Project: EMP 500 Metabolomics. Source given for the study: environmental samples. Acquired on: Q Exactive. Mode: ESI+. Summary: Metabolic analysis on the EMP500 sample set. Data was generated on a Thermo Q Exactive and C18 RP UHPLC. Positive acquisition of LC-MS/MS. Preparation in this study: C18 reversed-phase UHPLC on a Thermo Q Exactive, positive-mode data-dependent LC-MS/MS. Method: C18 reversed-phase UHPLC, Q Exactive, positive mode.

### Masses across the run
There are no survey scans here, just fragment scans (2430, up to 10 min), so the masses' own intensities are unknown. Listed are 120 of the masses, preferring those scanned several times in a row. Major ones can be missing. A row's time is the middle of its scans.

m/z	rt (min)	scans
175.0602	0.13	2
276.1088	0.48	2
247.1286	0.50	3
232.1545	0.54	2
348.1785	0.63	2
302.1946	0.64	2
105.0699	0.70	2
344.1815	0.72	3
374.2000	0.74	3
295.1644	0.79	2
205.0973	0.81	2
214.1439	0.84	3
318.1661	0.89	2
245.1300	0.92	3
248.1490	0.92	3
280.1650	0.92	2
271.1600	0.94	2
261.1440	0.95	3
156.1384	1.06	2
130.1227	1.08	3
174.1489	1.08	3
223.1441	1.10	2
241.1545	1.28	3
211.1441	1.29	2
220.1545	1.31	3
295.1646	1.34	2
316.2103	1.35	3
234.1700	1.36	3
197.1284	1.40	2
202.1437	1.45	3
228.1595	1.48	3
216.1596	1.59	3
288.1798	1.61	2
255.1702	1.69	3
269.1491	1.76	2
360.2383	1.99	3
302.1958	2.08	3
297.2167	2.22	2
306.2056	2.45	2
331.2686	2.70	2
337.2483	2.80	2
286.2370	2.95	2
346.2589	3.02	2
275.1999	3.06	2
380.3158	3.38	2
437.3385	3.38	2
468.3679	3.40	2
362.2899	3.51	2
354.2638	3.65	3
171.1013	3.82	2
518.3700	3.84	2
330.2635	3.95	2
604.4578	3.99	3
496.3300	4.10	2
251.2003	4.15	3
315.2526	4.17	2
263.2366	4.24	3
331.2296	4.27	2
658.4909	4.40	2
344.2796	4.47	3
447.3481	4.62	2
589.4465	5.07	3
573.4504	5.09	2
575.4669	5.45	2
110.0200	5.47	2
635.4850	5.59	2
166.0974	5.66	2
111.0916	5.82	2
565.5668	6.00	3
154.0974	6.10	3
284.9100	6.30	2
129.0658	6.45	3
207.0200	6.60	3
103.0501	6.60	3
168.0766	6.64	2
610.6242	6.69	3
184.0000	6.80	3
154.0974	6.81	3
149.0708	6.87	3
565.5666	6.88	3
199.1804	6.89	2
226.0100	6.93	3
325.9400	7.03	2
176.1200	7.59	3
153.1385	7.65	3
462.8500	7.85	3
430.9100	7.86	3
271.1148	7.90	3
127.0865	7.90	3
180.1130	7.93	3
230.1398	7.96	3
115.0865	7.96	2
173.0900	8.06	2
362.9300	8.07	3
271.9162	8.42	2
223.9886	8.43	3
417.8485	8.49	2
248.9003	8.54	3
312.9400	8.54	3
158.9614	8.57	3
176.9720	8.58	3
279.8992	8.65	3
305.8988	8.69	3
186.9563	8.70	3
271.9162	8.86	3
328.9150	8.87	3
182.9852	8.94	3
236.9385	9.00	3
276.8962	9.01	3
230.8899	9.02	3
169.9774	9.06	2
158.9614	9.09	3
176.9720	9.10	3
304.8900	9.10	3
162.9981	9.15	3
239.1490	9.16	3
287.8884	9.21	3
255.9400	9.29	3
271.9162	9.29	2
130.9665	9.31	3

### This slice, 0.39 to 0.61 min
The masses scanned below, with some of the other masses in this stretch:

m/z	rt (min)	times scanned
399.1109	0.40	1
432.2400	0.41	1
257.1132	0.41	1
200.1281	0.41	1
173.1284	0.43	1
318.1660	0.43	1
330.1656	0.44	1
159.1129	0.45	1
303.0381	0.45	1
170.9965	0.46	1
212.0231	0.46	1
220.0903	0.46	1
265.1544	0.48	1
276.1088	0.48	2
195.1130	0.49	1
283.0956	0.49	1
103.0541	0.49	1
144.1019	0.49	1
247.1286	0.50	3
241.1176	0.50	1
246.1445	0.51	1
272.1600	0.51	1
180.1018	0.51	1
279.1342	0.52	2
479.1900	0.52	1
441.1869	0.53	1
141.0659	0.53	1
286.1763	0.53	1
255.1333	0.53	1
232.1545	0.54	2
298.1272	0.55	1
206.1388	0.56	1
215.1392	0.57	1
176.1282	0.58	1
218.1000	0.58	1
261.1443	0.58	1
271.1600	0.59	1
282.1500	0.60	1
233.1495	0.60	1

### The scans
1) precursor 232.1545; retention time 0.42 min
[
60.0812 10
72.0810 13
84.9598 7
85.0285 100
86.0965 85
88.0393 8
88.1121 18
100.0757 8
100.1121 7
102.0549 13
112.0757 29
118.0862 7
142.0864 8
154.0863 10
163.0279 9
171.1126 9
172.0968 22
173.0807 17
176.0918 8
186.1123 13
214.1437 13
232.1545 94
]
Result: Level 3: CAR 4:0 | C11H21NO4 | [M+H]+.
Annotated peaks:
60.0812 = C3H10N+
72.0810 = C4H10N+
85.0285 = C4H5O2+
86.0965 = C5H12N+
88.0393 = C3H6NO2+
88.1121 = C5H14N+
100.0757 = C5H10NO+
100.1121 = C6H14N+
102.0549 = C4H8NO2+
112.0757 = C6H10NO+
118.0862 = C5H12NO2+
142.0864 = C7H12NO2+
154.0863 = C8H12NO2+
172.0968 = C8H14NO3+
173.0807 = C8H13O4+
176.0918 = C7H14NO4+
186.1123 = C9H16NO3+
214.1437 = C11H20NO3+
232.1545 = precursor

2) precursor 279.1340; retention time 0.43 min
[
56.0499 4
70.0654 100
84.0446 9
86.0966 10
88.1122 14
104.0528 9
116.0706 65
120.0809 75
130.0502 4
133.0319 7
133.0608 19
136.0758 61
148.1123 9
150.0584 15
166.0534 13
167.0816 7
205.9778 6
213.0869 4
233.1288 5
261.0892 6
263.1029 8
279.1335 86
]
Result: Ion C14H19N2O4+, likely [M+H]+ of C14H18N2O4; structure open. Estimated probability 0.94. Class: Carboxylic acids and derivatives.
Chance of each structure for C14H18N2O4 [M+H]+:
prolyltyrosine, O=C(O)C(Cc1ccc(O)cc1)NC(=O)C1CCCN1 (0.15)
something else (0.85)
Annotated peaks:
56.0499 = C3H6N+
70.0654 = C4H8N+
84.0446 = C4H6NO+
86.0966 = C5H12N+
88.1122 = C5H14N+
116.0706 = C5H10NO2+
120.0809 = C8H10N+
130.0502 = C5H8NO3+
133.0608 = C4H9N2O3+
136.0758 = C8H10NO+
148.1123 = C10H14N+
166.0534 = C11H6N2+•
167.0816 = C8H11N2O2+
213.0869 = C9H13N2O4+
233.1288 = C13H17N2O2+
263.1029 = C13H15N2O4+
279.1335 = precursor

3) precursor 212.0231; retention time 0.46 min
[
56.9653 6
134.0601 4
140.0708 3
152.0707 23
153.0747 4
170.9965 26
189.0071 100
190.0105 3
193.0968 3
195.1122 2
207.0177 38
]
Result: Reads as metal adduct ion. A better scan would help confirm this. Estimated probability 0.70.

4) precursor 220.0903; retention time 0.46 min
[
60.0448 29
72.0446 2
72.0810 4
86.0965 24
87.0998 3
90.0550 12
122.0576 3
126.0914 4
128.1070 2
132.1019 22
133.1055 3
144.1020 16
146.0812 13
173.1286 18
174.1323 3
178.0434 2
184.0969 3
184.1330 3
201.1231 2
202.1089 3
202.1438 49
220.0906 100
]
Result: Low-mass fragments fit 90.0550 C3H8NO2+, 60.0448 C2H6NO+.

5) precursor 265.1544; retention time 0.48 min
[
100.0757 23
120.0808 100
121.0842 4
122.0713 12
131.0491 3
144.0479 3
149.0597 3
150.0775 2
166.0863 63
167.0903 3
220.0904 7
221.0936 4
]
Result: [M+H]+ of C14H20N2O3; a weak lead is 2-(5-aminopentanoylamino)-3-phenylpropanoic acid, NCCCCC(=O)NC(Cc1ccccc1)C(=O)O or something close to it. Estimated probability 0.51.
Chance of each structure for C14H20N2O3 [M+H]+:
2-(5-aminopentanoylamino)-3-phenylpropanoic acid, NCCCCC(=O)NC(Cc1ccccc1)C(=O)O (0.24)
2-(4-aminopentanoylamino)-3-phenylpropanoic acid, CC(N)CCC(=O)NC(Cc1ccccc1)C(=O)O (0.11)
2-[(4-amino-2-methylbutanoyl)amino]-3-phenylpropanoic acid, CC(CCN)C(=O)NC(Cc1ccccc1)C(=O)O (0.04)
something else (0.61)
Annotated peaks:
100.0757 = C5H10NO+
120.0808 = C8H10N+
166.0863 = C9H12NO2+

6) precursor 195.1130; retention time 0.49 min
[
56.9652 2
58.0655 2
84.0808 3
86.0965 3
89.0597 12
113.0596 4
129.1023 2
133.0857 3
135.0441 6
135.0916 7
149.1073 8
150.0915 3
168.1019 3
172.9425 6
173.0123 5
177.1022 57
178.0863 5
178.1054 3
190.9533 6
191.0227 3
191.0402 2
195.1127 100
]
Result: Ion C10H15N2O2+, likely [M+H]+ of C10H14N2O2; structure open. Estimated probability 0.72.
Annotated peaks:
84.0808 = C5H10N+
86.0965 = C5H12N+
113.0596 = C6H9O2+
135.0441 = C8H7O2+
135.0916 = C8H11N2+
149.1073 = C9H13N2+
150.0915 = C9H12NO+
168.1019 = C9H14NO2+
177.1022 = C10H13N2O+
178.0863 = C10H12NO2+
195.1127 = precursor

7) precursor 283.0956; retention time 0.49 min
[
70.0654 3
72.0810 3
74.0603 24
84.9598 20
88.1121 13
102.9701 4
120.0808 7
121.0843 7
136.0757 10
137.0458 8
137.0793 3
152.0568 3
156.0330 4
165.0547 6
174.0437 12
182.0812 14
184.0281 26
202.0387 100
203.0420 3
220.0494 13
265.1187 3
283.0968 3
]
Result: Reads as calcium adduct ion (CaC11H19N2O4+). Estimated probability 0.77.

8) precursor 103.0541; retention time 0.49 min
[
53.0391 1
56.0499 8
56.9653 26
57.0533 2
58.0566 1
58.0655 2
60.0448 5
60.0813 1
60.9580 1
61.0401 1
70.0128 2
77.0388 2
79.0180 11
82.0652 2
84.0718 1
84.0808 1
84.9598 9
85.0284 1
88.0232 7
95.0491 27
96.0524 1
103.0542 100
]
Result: Ion formula C8H7+; adduct and structure open. A better scan would help confirm this.

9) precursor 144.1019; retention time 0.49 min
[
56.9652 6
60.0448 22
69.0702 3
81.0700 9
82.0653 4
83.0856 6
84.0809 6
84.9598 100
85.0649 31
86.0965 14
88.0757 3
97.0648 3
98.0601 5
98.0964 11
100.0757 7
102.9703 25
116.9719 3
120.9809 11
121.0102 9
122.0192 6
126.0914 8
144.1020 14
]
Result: Ion formula probably C7H14NO2+. Some main peaks are unassigned, so the spectrum may be mixed.

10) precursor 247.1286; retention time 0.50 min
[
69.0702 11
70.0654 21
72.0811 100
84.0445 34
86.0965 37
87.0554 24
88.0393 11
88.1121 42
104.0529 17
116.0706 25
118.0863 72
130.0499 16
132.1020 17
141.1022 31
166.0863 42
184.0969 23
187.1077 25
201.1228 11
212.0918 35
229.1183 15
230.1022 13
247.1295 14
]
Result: Ion C10H19N2O5+, likely [M+H]+ of C10H18N2O5; structure open. Estimated probability 0.94. Class: Carboxylic acids and derivatives.
Chance of each structure for C10H18N2O5 [M+H]+:
gamma-glutamylvaline, CC(C)C(NC(=O)CCC(N)C(=O)O)C(=O)O (0.23)
2-amino-5-[[(1S)-1-carboxybutyl]amino]-5-oxopentanoic acid, CCCC(NC(=O)CCC(N)C(=O)O)C(=O)O (0.17)
something else (0.60)
Annotated peaks:
69.0702 = C5H9+
70.0654 = C4H8N+
72.0811 = C4H10N+
84.0445 = C4H6NO+
86.0965 = C5H12N+
87.0554 = C3H7N2O+
88.0393 = C3H6NO2+
88.1121 = C5H14N+
116.0706 = C5H10NO2+
118.0863 = C5H12NO2+
130.0499 = C5H8NO3+
132.1020 = C6H14NO2+
141.1022 = C7H13N2O+
166.0863 = C9H12NO2+
184.0969 = C9H14NO3+
187.1077 = C8H15N2O3+
201.1228 = C9H17N2O3+
212.0918 = C10H14NO4+
229.1183 = C10H17N2O4+
230.1022 = C10H16NO5+
247.1295 = precursor

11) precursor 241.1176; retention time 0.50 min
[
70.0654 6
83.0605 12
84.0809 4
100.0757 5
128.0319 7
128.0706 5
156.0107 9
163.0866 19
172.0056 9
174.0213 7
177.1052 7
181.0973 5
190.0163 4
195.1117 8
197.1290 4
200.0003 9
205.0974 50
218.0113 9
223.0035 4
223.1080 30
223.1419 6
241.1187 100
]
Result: Ion C11H17N2O4+, likely [M+H]+ of C11H16N2O4; structure open. Estimated probability 0.71.
Annotated peaks:
70.0654 = C4H8N+
83.0605 = C4H7N2+
84.0809 = C5H10N+
100.0757 = C5H10NO+
128.0706 = C6H10NO2+
163.0866 = C9H11N2O+
181.0973 = C9H13N2O2+
197.1290 = C10H17N2O2+
205.0974 = C11H13N2O2+
223.1080 = C11H15N2O3+
241.1187 = precursor

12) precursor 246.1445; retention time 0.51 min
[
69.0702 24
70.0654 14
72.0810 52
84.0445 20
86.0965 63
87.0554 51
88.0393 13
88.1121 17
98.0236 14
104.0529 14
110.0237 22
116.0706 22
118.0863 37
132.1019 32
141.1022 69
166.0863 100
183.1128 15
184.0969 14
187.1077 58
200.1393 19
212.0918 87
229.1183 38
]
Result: Ion C10H20N3O4+, likely [M+H]+ of C10H19N3O4; structure open. Estimated probability 0.95. Class: Carboxylic acids and derivatives.
Chance of each structure for C10H19N3O4 [M+H]+:
Asparaginyl-Isoleucine, CCC(C)C(NC(=O)C(N)CC(N)=O)C(=O)O (0.18)
Asn-Leu, CC(C)CC(NC(=O)C(N)CC(N)=O)C(=O)O (0.04)
something else (0.78)
Annotated peaks:
69.0702 = C5H9+
70.0654 = C4H8N+
72.0810 = C4H10N+
84.0445 = C4H6NO+
86.0965 = C5H12N+
87.0554 = C3H7N2O+
88.0393 = C3H6NO2+
88.1121 = C5H14N+
98.0236 = C4H4NO2+
110.0237 = C5H4NO2+
116.0706 = C5H10NO2+
118.0863 = C5H12NO2+
132.1019 = C6H14NO2+
141.1022 = C7H13N2O+
166.0863 = C9H12NO2+
183.1128 = C9H15N2O2+
184.0969 = C9H14NO3+
187.1077 = C8H15N2O3+
200.1393 = C9H18N3O2+
229.1183 = C10H17N2O4+

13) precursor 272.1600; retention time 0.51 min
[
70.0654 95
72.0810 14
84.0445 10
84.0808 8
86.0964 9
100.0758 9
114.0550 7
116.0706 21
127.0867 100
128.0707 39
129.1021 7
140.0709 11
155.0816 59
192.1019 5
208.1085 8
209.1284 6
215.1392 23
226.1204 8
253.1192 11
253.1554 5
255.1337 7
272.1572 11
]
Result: [M+H]+ of C12H21N3O4; a weak lead is Gly-Pro-Val, CC(C)C(NC(=O)C1CCCN1C(=O)CN)C(=O)O or something close to it. Estimated probability 0.64.
Annotated peaks:
70.0654 = C4H8N+
72.0810 = C4H10N+
84.0445 = C4H6NO+
84.0808 = C5H10N+
86.0964 = C5H12N+
100.0758 = C5H10NO+
114.0550 = C5H8NO2+
116.0706 = C5H10NO2+
127.0867 = C6H11N2O+
128.0707 = C6H10NO2+
129.1021 = C6H13N2O+
140.0709 = C7H10NO2+
155.0816 = C7H11N2O2+
192.1019 = C11H14NO2+
208.1085 = C10H14N3O2+
209.1284 = C11H17N2O2+
215.1392 = C10H19N2O3+
255.1337 = C12H19N2O4+

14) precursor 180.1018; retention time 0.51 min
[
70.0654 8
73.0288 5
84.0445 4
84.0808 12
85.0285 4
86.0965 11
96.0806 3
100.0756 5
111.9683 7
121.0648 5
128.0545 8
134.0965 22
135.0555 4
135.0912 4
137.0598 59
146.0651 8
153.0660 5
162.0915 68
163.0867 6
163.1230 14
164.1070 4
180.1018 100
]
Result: Ion C10H14NO2+, likely [M+H]+ of C10H13NO2; structure open. Estimated probability 0.74.
Chance of each structure for C10H13NO2 [M+H]+:
N-Methylnorsalsolinol, CN1CCc2cc(O)c(O)cc2C1 (0.15)
something else (0.85)
Annotated peaks:
70.0654 = C4H8N+
73.0288 = C3H5O2+
84.0445 = C4H6NO+
84.0808 = C5H10N+
85.0285 = C4H5O2+
96.0806 = C6H10N+
100.0756 = C5H10NO+
121.0648 = C8H9O+
134.0965 = C9H12N+
137.0598 = C8H9O2+
162.0915 = C10H12NO+
180.1018 = precursor

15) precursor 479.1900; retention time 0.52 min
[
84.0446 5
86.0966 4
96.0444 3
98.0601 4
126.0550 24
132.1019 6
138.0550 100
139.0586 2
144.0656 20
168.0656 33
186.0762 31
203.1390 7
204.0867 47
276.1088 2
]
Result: [M+H-H2O]+ of C19H32N2O13; probably (NAG)(NAM)-None, CC(=O)NC1C(OC2C(CO)OC(O)C(NC(C)=O)C2OC(C)C(=O)O)OC(CO)C(O)C1O or a near isomer. Estimated probability 0.82. Class: Organooxygen compounds.
Chance of each structure:
(NAG)(NAM)-None, CC(=O)NC1C(OC2C(CO)OC(O)C(NC(C)=O)C2OC(C)C(=O)O)OC(CO)C(O)C1O as [M+H-H2O]+ (0.48)
(NAG)(anNAM)-None, CC(=O)NC1C(OC2C3COC(O3)C(NC(C)=O)C2OC(C)C(=O)O)OC(CO)C(O)C1O as [M+H]+ (0.07)
beta-MurNAc-(1->4)-GlcpNAc, CC(=O)NC1C(O)OC(CO)C(OC2OC(CO)C(O)C(OC(C)C(=O)O)C2NC(C)=O)C1O as [M+H-H2O]+ (0.07)
CC(=O)NC1C(OC(=O)C(C)OC2C(O)C(CO)OC(O)C2NC(C)=O)OC(CO)C(O)C1O as [M+H-H2O]+ (0.03)
something else (0.35)
Annotated peaks:
84.0446 = C4H6NO+
98.0601 = C5H8NO+
126.0550 = C6H8NO2+
132.1019 = C6H14NO2+
138.0550 = C7H8NO2+
144.0656 = C6H10NO3+
168.0656 = C8H10NO3+
186.0762 = C8H12NO4+
203.1390 = C9H19N2O3+
204.0867 = C8H14NO5+

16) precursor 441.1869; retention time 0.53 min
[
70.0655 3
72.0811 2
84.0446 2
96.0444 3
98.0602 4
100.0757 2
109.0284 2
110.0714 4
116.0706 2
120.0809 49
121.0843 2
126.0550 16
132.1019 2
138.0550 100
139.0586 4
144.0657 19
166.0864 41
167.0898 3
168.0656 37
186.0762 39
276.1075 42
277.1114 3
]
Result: Ion C20H29N2O9+, likely [M+H]+ of C20H28N2O9; structure open. Estimated probability 1.00.
Annotated peaks:
98.0602 = C5H8NO+
120.0809 = C8H10N+
126.0550 = C6H8NO2+
138.0550 = C7H8NO2+
144.0657 = C6H10NO3+
166.0864 = C9H12NO2+
168.0656 = C8H10NO3+
186.0762 = C8H12NO4+
276.1075 = C11H18NO7+

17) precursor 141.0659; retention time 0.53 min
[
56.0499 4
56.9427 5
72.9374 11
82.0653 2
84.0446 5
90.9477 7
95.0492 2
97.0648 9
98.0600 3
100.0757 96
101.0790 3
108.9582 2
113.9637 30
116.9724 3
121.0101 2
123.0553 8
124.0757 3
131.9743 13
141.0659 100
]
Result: Ion C6H9N2O2+, likely [M+H]+ of C6H8N2O2; structure open. Some main peaks are unassigned, so the spectrum may be mixed.

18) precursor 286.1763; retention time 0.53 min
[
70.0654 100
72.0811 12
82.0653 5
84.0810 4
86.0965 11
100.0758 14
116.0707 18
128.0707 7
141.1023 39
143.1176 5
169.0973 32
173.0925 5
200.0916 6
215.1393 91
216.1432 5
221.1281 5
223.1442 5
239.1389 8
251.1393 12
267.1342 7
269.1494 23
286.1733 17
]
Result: [M+H]+ of C13H23N3O4; a weak lead is Ala-Pro-Val, CC(N)C(=O)N1CCCC1C(=O)NC(C(=O)O)C(C)C or something close to it. Estimated probability 0.61.
Annotated peaks:
70.0654 = C4H8N+
72.0811 = C4H10N+
82.0653 = C5H8N+
84.0810 = C5H10N+
86.0965 = C5H12N+
100.0758 = C5H10NO+
116.0707 = C5H10NO2+
128.0707 = C6H10NO2+
141.1023 = C7H13N2O+
143.1176 = C7H15N2O+
169.0973 = C8H13N2O2+
173.0925 = C7H13N2O3+
200.0916 = C9H14NO4+
215.1393 = C10H19N2O3+
221.1281 = C12H17N2O2+
223.1442 = C12H19N2O2+
239.1389 = C12H19N2O3+
251.1393 = C13H19N2O3+
269.1494 = C13H21N2O4+
286.1733 = precursor

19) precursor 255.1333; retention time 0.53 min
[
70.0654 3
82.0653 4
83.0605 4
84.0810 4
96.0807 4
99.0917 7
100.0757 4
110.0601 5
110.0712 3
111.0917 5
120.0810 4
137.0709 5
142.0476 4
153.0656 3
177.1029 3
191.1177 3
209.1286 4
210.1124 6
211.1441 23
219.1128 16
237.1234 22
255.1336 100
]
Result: Elutes with scan 13, and the two masses fit one molecule, C12H21N3O4, as [M+H]+ there and [M+H-NH3]+ here. The ion is then C12H19N2O4+.
Chance of each structure for C12H18N2O4 [M+H]+:
pyrraline, NC(CCCCn1c(C=O)ccc1CO)C(=O)O (0.08)
O=C(O)C1C=CCNC1C1NCCCC1C(=O)O (0.06)
Aldosine, O=C(O)C1CCC(C2CCCC(C(=O)O)N2)=CN1 (0.03)
something else (0.83)
Annotated peaks:
70.0654 = C4H8N+
82.0653 = C5H8N+
83.0605 = C4H7N2+
84.0810 = C5H10N+
96.0807 = C6H10N+
99.0917 = C5H11N2+
100.0757 = C5H10NO+
110.0601 = C6H8NO+
111.0917 = C6H11N2+
120.0810 = C8H10N+
137.0709 = C7H9N2O+
153.0656 = C7H9N2O2+
177.1029 = C10H13N2O+
191.1177 = C11H15N2O+
209.1286 = C11H17N2O2+
210.1124 = C11H16NO3+
211.1441 = C11H19N2O2+
219.1128 = C12H15N2O2+
237.1234 = C12H17N2O3+
255.1336 = precursor

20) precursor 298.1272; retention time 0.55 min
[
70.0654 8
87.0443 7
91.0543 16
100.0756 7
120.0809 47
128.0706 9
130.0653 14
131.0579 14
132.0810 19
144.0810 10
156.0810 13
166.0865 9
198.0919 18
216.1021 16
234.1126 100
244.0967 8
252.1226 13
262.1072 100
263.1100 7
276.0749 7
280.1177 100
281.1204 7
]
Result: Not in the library, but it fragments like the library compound (O=CC(NC(Cc1ccccc1)C(=O)O)C(O)C(O)C(O)CO) offset by -30.0106 = -CH2O. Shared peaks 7, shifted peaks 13. Ion C14H20NO6+, neutral C14H19NO6. Treat the relationship as a lead only.
Annotated peaks:
87.0443 = C4H7O2+
91.0543 = C7H7+
120.0809 = C8H10N+
130.0653 = C9H8N+
132.0810 = C9H10N+
144.0810 = C10H10N+
156.0810 = C11H10N+
166.0865 = C9H12NO2+
198.0919 = C13H12NO+
216.1021 = C13H14NO2+
234.1126 = C13H16NO3+
244.0967 = C14H14NO3+
252.1226 = C13H18NO4+
262.1072 = C14H16NO4+
280.1177 = C14H18NO5+

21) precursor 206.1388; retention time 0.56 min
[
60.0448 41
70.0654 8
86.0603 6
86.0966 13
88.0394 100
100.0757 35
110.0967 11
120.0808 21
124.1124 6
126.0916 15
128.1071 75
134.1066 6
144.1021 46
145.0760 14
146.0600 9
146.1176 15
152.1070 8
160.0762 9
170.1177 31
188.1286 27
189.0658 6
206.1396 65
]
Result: Ion formula C9H20NO4+; adduct and structure open. Estimated probability 0.98.
Annotated peaks:
60.0448 = C2H6NO+
70.0654 = C4H8N+
86.0603 = C4H8NO+
86.0966 = C5H12N+
88.0394 = C3H6NO2+
100.0757 = C5H10NO+
110.0967 = C7H12N+
120.0808 = C8H10N+
124.1124 = C8H14N+
126.0916 = C7H12NO+
128.1071 = C7H14NO+
144.1021 = C7H14NO2+
146.1176 = C7H16NO2+
152.1070 = C9H14NO+
170.1177 = C9H16NO2+
188.1286 = C9H18NO3+
206.1396 = precursor

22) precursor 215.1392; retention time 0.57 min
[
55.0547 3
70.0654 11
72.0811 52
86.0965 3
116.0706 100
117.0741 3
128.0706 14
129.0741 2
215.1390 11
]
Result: C10H18N2O3, seen as [M+H]+. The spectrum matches Valylproline, CC(C)C(N)C(=O)N1CCCC1C(=O)O (MSI level 2). Stereochemistry is not determined.
Annotated peaks:
55.0547 = C4H7+
70.0654 = C4H8N+ pyrrolinium (proline/pyrrolidine immonium)
72.0811 = C4H10N+ valine immonium
86.0965 = C5H12N+
116.0706 = C5H10NO2+ (*N1CCCC1C(=O)O)
215.1390 = precursor

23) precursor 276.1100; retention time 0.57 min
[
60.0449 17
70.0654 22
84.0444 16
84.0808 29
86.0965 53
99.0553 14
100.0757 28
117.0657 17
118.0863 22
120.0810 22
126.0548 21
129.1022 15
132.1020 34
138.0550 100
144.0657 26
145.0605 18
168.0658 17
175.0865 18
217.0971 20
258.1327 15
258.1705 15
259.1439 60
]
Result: Ion formula probably C12H14N5O3+. A better scan would help confirm this. Estimated probability 0.65.
Annotated peaks:
60.0449 = C2H6NO+
70.0654 = C4H8N+
84.0444 = C4H6NO+
84.0808 = C5H10N+
99.0553 = C4H7N2O+
100.0757 = C5H10NO+
117.0657 = C4H9N2O2+
120.0810 = C8H10N+
126.0548 = C6H8NO2+
138.0550 = C7H8NO2+
144.0657 = C6H10NO3+
145.0605 = C5H9N2O3+
168.0658 = C8H10NO3+
175.0865 = C10H11N2O+

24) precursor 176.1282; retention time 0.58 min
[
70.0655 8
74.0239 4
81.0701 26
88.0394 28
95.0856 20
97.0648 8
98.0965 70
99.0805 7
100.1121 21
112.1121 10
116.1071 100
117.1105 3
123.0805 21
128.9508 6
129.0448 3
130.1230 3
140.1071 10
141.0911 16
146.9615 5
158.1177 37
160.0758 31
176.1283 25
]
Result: Ion C8H18NO3+, likely [M+H]+ of C8H17NO3; structure open. Estimated probability 0.97. Class: Carboxylic acids and derivatives.
Chance of each structure for C8H17NO3 [M+H]+:
CCCCC(O)C(N)CC(=O)O (in silico) (0.05)
Statine, CC(C)CC(N)C(O)CC(=O)O (0.05)
something else (0.90)
Annotated peaks:
70.0655 = C4H8N+
81.0701 = C6H9+
88.0394 = C3H6NO2+
95.0856 = C7H11+
97.0648 = C6H9O+
98.0965 = C6H12N+
99.0805 = C6H11O+
100.1121 = C6H14N+
112.1121 = C7H14N+
116.1071 = C6H14NO+
123.0805 = C8H11O+
140.1071 = C8H14NO+
141.0911 = C8H13O2+
158.1177 = C8H16NO2+
176.1283 = precursor

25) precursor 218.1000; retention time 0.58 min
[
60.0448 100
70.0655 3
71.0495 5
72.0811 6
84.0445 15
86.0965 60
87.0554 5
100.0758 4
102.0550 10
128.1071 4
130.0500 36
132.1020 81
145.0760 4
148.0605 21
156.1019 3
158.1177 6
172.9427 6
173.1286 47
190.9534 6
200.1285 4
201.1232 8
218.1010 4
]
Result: Ion C9H16NO5+, likely [M+H]+ of C9H15NO5; structure open. Estimated probability 0.81. Class: Carboxylic acids and derivatives.
Annotated peaks:
60.0448 = C2H6NO+
71.0495 = C4H7O+
72.0811 = C4H10N+
84.0445 = C4H6NO+
86.0965 = C5H12N+
102.0550 = C4H8NO2+
130.0500 = C5H8NO3+
132.1020 = C6H14NO2+
148.0605 = C5H10NO4+
218.1010 = precursor

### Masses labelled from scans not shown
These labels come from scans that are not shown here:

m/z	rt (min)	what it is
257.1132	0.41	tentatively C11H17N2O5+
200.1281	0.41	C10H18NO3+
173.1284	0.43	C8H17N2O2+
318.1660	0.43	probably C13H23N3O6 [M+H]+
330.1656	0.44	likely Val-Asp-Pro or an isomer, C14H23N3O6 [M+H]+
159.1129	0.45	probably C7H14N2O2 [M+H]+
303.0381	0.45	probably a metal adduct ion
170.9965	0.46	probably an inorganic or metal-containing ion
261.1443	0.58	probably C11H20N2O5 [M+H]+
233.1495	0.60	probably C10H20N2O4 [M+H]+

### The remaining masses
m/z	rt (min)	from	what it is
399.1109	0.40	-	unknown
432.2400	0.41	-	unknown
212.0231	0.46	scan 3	probably a metal adduct ion
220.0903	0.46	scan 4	unknown
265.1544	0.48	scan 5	tentatively 2-(5-aminopentanoylamino)-3-phenylpropanoic acid or an isomer, C14H20N2O3 [M+H]+
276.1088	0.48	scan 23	tentatively C12H14N5O3+
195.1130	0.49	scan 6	probably C10H14N2O2 [M+H]+
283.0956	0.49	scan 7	probably a calcium adduct ion
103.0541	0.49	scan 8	probably C8H7+
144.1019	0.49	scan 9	tentatively C7H14NO2+ (the spectrum may be mixed)
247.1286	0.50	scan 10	probably C10H18N2O5 [M+H]+
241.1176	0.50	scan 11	probably C11H16N2O4 [M+H]+
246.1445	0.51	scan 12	probably C10H19N3O4 [M+H]+
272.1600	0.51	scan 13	tentatively Gly-Pro-Val or an isomer, C12H21N3O4 [M+H]+
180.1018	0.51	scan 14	probably C10H13NO2 [M+H]+
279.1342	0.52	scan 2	probably C14H18N2O4 [M+H]+
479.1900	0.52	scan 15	likely (NAG)(NAM)-None or an isomer, C19H32N2O13 [M+H-H2O]+
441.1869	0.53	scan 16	probably C20H28N2O9 [M+H]+
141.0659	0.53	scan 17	probably C6H8N2O2 [M+H]+ (the spectrum may be mixed)
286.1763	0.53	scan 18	tentatively Ala-Pro-Val or an isomer, C13H23N3O4 [M+H]+
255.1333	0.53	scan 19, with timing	probably [M+H-NH3]+ of the molecule that gives 272.1600 (tentatively Gly-Pro-Val or an isomer)
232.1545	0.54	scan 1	CAR 4:0, C11H21NO4 [M+H]+
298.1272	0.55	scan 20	C14H20NO6+
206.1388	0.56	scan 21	C9H20NO4+
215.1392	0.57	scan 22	putatively Valylproline, C10H18N2O3 [M+H]+
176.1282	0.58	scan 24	probably C8H17NO3 [M+H]+
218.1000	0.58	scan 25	probably C9H15NO5 [M+H]+
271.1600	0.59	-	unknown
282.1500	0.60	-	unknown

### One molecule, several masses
- At 0.51 min, 2 masses probably come from one molecule, tentatively Gly-Pro-Val or an isomer (C12H21N3O4): 272.1600 [M+H]+ and 255.1333 [M+H-NH3]+.